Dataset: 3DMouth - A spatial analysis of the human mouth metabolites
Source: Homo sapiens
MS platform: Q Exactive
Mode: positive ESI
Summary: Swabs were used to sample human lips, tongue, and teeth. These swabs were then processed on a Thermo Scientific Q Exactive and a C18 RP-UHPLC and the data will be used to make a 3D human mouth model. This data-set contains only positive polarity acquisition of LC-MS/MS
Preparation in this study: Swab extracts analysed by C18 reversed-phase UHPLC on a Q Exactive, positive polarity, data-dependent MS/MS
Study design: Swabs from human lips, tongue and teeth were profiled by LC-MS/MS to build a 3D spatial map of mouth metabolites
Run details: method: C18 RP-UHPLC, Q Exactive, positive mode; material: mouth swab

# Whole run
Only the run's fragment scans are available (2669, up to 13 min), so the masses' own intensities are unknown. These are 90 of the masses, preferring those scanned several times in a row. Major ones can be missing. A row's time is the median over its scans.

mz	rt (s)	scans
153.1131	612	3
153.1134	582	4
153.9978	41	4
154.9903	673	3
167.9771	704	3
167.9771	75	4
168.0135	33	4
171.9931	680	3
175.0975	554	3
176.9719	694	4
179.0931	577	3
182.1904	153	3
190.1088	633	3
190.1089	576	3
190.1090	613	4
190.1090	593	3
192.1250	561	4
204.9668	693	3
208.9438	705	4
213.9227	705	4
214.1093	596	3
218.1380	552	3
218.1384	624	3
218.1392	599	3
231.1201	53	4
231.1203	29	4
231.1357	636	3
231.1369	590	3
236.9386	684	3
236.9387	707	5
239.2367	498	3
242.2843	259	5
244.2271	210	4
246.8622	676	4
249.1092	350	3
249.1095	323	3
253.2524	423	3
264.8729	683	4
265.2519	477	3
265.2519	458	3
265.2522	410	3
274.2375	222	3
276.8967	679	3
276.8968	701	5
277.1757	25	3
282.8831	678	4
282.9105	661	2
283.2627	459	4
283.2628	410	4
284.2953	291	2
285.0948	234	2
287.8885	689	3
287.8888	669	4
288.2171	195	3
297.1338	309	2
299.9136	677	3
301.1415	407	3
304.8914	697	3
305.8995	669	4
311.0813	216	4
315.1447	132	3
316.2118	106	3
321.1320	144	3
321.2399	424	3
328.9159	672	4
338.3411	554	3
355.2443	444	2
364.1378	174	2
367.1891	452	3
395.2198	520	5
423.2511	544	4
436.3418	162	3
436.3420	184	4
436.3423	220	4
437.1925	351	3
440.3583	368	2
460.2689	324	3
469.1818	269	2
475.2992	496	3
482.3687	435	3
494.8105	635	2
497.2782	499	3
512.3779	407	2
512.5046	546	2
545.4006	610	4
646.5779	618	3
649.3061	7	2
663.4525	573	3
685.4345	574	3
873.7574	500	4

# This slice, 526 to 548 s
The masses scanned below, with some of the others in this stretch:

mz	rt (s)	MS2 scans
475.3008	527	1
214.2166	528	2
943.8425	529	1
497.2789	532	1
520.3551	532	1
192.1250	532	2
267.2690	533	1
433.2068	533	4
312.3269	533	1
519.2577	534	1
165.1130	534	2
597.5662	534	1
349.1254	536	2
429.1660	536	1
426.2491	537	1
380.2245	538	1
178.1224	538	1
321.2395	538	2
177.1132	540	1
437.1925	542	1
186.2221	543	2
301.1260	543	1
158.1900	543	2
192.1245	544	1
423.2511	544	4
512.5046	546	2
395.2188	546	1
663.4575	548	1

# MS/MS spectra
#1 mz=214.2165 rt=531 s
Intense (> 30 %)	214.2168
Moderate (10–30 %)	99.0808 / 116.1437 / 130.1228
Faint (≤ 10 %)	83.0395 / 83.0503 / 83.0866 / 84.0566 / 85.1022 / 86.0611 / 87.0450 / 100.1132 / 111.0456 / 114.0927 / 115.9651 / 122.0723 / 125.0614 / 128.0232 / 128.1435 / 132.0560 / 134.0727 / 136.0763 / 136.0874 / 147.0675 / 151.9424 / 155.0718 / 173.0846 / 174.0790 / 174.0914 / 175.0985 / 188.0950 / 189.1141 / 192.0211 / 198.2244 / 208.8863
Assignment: Ion C13H28NO+, likely [M+H]+ of C13H27NO; structure open. This scan alone may not settle the call.

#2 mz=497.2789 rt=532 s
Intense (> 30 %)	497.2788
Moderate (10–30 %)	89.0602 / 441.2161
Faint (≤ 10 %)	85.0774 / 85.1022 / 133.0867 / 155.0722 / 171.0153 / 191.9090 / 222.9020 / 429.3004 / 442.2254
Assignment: Neutral losses: C4H8 to 441.2161. Fragments with one fitting formula: 89.0602 C4H9O2+, 85.1022 C6H13+, 85.0774 C4H9N2+. Possible markers: 89.0602 (polyethylene glycol unit). No formula scored well. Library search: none.

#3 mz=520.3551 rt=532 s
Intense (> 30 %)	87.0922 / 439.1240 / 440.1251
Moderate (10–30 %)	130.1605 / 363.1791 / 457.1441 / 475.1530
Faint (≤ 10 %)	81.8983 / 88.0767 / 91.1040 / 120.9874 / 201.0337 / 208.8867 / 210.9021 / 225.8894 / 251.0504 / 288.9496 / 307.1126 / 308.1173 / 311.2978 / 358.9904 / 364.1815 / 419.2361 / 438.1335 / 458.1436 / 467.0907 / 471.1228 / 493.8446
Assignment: Fragments with one fitting formula: 130.1605 C8H20N+, 87.0922 C4H11N2+. No formula scored well. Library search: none.

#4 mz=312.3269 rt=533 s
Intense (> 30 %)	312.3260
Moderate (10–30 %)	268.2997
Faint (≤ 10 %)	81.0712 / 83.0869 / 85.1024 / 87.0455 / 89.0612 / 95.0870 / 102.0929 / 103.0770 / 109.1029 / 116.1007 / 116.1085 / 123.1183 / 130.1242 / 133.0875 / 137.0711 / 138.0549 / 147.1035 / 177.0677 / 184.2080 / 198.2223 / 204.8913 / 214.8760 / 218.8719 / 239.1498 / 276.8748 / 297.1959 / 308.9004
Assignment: Assigned ions: 268.2997 C18H38N+, 116.1085 C6H14NO+. Ion C20H42NO+, likely [M+H]+ of C20H41NO; structure open.

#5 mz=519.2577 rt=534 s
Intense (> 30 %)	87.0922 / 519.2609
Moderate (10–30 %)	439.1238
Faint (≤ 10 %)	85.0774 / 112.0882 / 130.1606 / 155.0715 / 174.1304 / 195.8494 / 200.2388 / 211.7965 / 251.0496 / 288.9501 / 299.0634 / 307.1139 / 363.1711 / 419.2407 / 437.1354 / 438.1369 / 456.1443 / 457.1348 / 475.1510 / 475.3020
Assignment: Fragments with one fitting formula: 130.1606 C8H20N+, 87.0922 C4H11N2+, 85.0774 C4H9N2+. No formula scored well. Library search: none.

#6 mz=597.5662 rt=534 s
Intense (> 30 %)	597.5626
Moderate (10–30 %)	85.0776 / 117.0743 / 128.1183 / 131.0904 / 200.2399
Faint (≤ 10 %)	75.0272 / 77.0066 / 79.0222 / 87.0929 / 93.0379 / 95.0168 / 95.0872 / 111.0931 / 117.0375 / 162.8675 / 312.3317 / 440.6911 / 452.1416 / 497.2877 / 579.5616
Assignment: Fragments with one fitting formula: 111.0931 C6H11N2+, 95.0872 C7H11+, 87.0929 C4H11N2+, 85.0776 C4H9N2+. No formula scored well. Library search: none.

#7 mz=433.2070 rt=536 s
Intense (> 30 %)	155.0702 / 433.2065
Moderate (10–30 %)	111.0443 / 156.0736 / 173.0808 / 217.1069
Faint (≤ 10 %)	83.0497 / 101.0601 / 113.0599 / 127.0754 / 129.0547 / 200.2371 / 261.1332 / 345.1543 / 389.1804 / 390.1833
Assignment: [M+H]+ of C20H32O10; best candidate, uncertain: 1,4,7,14,17,20-hexaoxacyclohexacosane-8,13,21,26-tetrone, O=C1CCCCC(=O)OCCOCCOC(=O)CCCCC(=O)OCCOCCO1.
Chance of each structure for C20H32O10 [M+H]+:
1,4,7,14,17,20-hexaoxacyclohexacosane-8,13,21,26-tetrone, O=C1CCCCC(=O)OCCOCCOC(=O)CCCCC(=O)OCCOCCO1 0.67
something else 0.33

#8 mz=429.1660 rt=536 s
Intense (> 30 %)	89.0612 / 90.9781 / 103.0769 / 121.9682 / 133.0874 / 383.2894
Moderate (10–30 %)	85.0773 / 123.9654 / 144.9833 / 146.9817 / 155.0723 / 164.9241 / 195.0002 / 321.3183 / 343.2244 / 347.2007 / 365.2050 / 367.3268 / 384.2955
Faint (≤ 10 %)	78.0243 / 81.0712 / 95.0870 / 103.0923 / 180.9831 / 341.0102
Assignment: Fragments with one fitting formula: 103.0769 C5H11O2+, 95.0870 C7H11+, 89.0612 C4H9O2+, 85.0773 C4H9N2+, 81.0712 C6H9+. Possible markers: 89.0612 (polyethylene glycol unit). No formula scored well. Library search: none.

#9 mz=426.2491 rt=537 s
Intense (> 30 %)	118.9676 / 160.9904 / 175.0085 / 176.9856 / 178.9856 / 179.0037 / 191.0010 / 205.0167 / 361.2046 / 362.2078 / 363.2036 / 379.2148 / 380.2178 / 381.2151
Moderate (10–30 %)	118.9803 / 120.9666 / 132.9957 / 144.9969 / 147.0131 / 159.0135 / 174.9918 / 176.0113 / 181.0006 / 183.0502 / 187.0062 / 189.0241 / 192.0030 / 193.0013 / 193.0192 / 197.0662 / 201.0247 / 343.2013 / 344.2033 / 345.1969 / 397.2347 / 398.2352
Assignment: Likely calcium adduct ion: CaC17H39N4O4Na+.

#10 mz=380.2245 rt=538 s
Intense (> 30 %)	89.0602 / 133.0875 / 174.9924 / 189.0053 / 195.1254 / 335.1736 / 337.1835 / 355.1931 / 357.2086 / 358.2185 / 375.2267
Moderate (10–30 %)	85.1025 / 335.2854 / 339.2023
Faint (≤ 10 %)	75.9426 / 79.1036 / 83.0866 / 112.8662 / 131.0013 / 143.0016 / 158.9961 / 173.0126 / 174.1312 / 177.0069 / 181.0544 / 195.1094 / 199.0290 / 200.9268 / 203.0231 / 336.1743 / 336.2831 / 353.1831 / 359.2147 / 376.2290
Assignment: Fragments with one fitting formula: 89.0602 C4H9O2+, 85.1025 C6H13+, 83.0866 C6H11+. Possible markers: 89.0602 (polyethylene glycol unit). No formula scored well. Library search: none.

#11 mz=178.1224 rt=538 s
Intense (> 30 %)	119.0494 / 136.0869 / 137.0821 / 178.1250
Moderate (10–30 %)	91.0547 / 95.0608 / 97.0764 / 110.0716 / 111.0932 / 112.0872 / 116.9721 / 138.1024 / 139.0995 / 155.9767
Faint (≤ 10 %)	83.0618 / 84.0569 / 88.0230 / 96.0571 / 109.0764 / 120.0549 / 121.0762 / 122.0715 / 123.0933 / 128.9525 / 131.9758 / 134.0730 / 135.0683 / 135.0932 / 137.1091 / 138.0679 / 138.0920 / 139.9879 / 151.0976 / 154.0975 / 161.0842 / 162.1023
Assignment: Neutral losses: C3H9N to 119.0494. Fragments with one fitting formula: 137.1091 C8H13N2+, 111.0932 C6H11N2+, 109.0764 C6H9N2+, 91.0547 C7H7+. Possible markers: 91.0547 (benzyl or tropylium). No formula scored well. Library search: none.

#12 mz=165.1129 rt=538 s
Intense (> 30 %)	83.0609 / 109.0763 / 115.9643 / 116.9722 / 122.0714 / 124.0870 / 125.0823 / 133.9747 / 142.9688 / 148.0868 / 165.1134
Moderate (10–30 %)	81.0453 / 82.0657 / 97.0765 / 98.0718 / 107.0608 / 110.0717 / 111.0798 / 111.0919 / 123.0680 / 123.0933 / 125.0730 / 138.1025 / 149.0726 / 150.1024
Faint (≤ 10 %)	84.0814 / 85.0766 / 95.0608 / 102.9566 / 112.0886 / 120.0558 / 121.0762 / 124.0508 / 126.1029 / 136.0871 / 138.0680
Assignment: Neutral losses: NH3 to 148.0868, HCN to 138.1025. Fragments: 148.0868 C8H10N3+, 125.0823 C5H9N4+, 124.0870 C6H10N3+, 122.0714 C6H8N3+, 109.0763 C6H9N2+, 83.0609 C4H7N2+. Best ion formula, uncertain: C8H13N4+.

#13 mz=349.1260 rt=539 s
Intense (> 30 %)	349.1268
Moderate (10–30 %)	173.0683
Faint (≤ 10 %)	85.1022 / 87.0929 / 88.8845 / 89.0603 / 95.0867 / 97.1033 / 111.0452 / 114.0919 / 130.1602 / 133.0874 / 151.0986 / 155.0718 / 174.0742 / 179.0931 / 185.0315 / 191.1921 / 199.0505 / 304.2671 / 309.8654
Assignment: Fragments with one fitting formula: 130.1602 C8H20N+, 89.0603 C4H9O2+, 87.0929 C4H11N2+, 85.1022 C6H13+. Possible markers: 89.0603 (polyethylene glycol unit). Formula candidates: C13H21N2O9+, score 0.16. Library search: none.

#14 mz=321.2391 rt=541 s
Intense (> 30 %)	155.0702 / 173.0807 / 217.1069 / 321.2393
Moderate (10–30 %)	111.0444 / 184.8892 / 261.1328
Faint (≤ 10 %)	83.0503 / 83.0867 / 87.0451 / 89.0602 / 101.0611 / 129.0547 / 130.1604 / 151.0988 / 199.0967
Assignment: Best ion formula, uncertain: C18H34NaO3+. This scan alone may not settle the call. Much of the strong signal is not assigned to this ion.

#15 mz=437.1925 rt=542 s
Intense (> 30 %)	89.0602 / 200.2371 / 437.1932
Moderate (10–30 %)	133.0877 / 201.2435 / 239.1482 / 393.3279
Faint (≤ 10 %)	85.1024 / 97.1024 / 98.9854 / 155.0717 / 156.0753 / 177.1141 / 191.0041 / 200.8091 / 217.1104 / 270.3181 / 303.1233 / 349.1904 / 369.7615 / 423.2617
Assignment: Fragments with one fitting formula: 89.0602 C4H9O2+, 85.1024 C6H13+. Possible markers: 89.0602 (polyethylene glycol unit). No formula scored well. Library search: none.

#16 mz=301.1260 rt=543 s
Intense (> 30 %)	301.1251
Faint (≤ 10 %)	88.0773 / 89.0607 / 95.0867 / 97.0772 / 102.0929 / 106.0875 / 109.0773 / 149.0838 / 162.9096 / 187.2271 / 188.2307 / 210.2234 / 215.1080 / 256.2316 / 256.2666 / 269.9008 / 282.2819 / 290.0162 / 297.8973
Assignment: Fragments with one fitting formula: 106.0875 C4H12NO2+, 102.0929 C5H12NO+, 97.0772 C5H9N2+, 89.0607 C4H9O2+, 88.0773 C4H10NO+. Possible markers: 89.0607 (polyethylene glycol unit). No formula scored well. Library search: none.

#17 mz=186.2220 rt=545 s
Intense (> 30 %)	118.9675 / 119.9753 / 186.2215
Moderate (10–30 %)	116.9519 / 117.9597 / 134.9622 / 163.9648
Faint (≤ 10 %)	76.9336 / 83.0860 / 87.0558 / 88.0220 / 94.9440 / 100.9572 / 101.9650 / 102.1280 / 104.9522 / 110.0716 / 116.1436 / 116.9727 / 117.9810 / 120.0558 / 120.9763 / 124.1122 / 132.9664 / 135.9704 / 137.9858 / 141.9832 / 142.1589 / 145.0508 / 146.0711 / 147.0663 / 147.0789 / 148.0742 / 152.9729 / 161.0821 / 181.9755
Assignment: The ion is C12H28N+. Possibly formed in the source. Much of the strong signal is not assigned to this ion.

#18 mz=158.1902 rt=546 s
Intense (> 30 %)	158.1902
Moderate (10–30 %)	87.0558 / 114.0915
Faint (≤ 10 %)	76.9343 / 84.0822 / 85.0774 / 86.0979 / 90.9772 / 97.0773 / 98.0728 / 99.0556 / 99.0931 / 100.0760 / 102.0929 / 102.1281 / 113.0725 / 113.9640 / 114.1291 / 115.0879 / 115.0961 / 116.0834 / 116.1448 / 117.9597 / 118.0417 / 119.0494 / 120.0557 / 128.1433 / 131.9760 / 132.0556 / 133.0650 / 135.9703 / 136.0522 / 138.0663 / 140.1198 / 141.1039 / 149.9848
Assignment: Fragments with one fitting formula: 128.1433 C8H18N+, 116.1448 C7H18N+, 114.1291 C7H16N+, 102.1281 C6H16N+, 86.0979 C5H12N+. No formula scored well. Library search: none.

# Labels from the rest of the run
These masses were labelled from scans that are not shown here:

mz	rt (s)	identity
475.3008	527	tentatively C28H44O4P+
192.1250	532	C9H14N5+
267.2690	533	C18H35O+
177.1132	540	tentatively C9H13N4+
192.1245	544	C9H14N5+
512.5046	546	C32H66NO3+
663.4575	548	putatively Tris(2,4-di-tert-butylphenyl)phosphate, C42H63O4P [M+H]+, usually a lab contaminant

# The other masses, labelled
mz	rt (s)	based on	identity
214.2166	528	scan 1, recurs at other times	probably C13H27NO [M+H]+ (perhaps background, or a peak's tail)
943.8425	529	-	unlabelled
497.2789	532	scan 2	unlabelled
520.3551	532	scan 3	unlabelled
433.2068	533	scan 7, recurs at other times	tentatively 1,4,7,14,17,20-hexaoxacyclohexacosane-8,13,21,26-tetrone, C20H32O10 [M+H]+, usually a lab contaminant (perhaps background, or a peak's tail)
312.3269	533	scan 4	probably C20H41NO [M+H]+
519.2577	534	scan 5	unlabelled
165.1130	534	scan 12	tentatively C8H13N4+
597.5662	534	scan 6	unlabelled
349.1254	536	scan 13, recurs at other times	unlabelled (perhaps background, or a peak's tail)
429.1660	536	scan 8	unlabelled
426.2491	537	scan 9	probably a calcium adduct ion
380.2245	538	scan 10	unlabelled
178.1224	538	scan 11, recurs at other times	unlabelled (perhaps background, or a peak's tail)
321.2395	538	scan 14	tentatively C18H34NaO3+ (the spectrum may be mixed)
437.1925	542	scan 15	unlabelled
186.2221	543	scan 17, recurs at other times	probably C12H28N+ (the spectrum may be mixed) (perhaps background, or a peak's tail)
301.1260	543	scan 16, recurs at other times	unlabelled (perhaps background, or a peak's tail)
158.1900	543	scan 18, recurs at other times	unlabelled (perhaps background, or a peak's tail)
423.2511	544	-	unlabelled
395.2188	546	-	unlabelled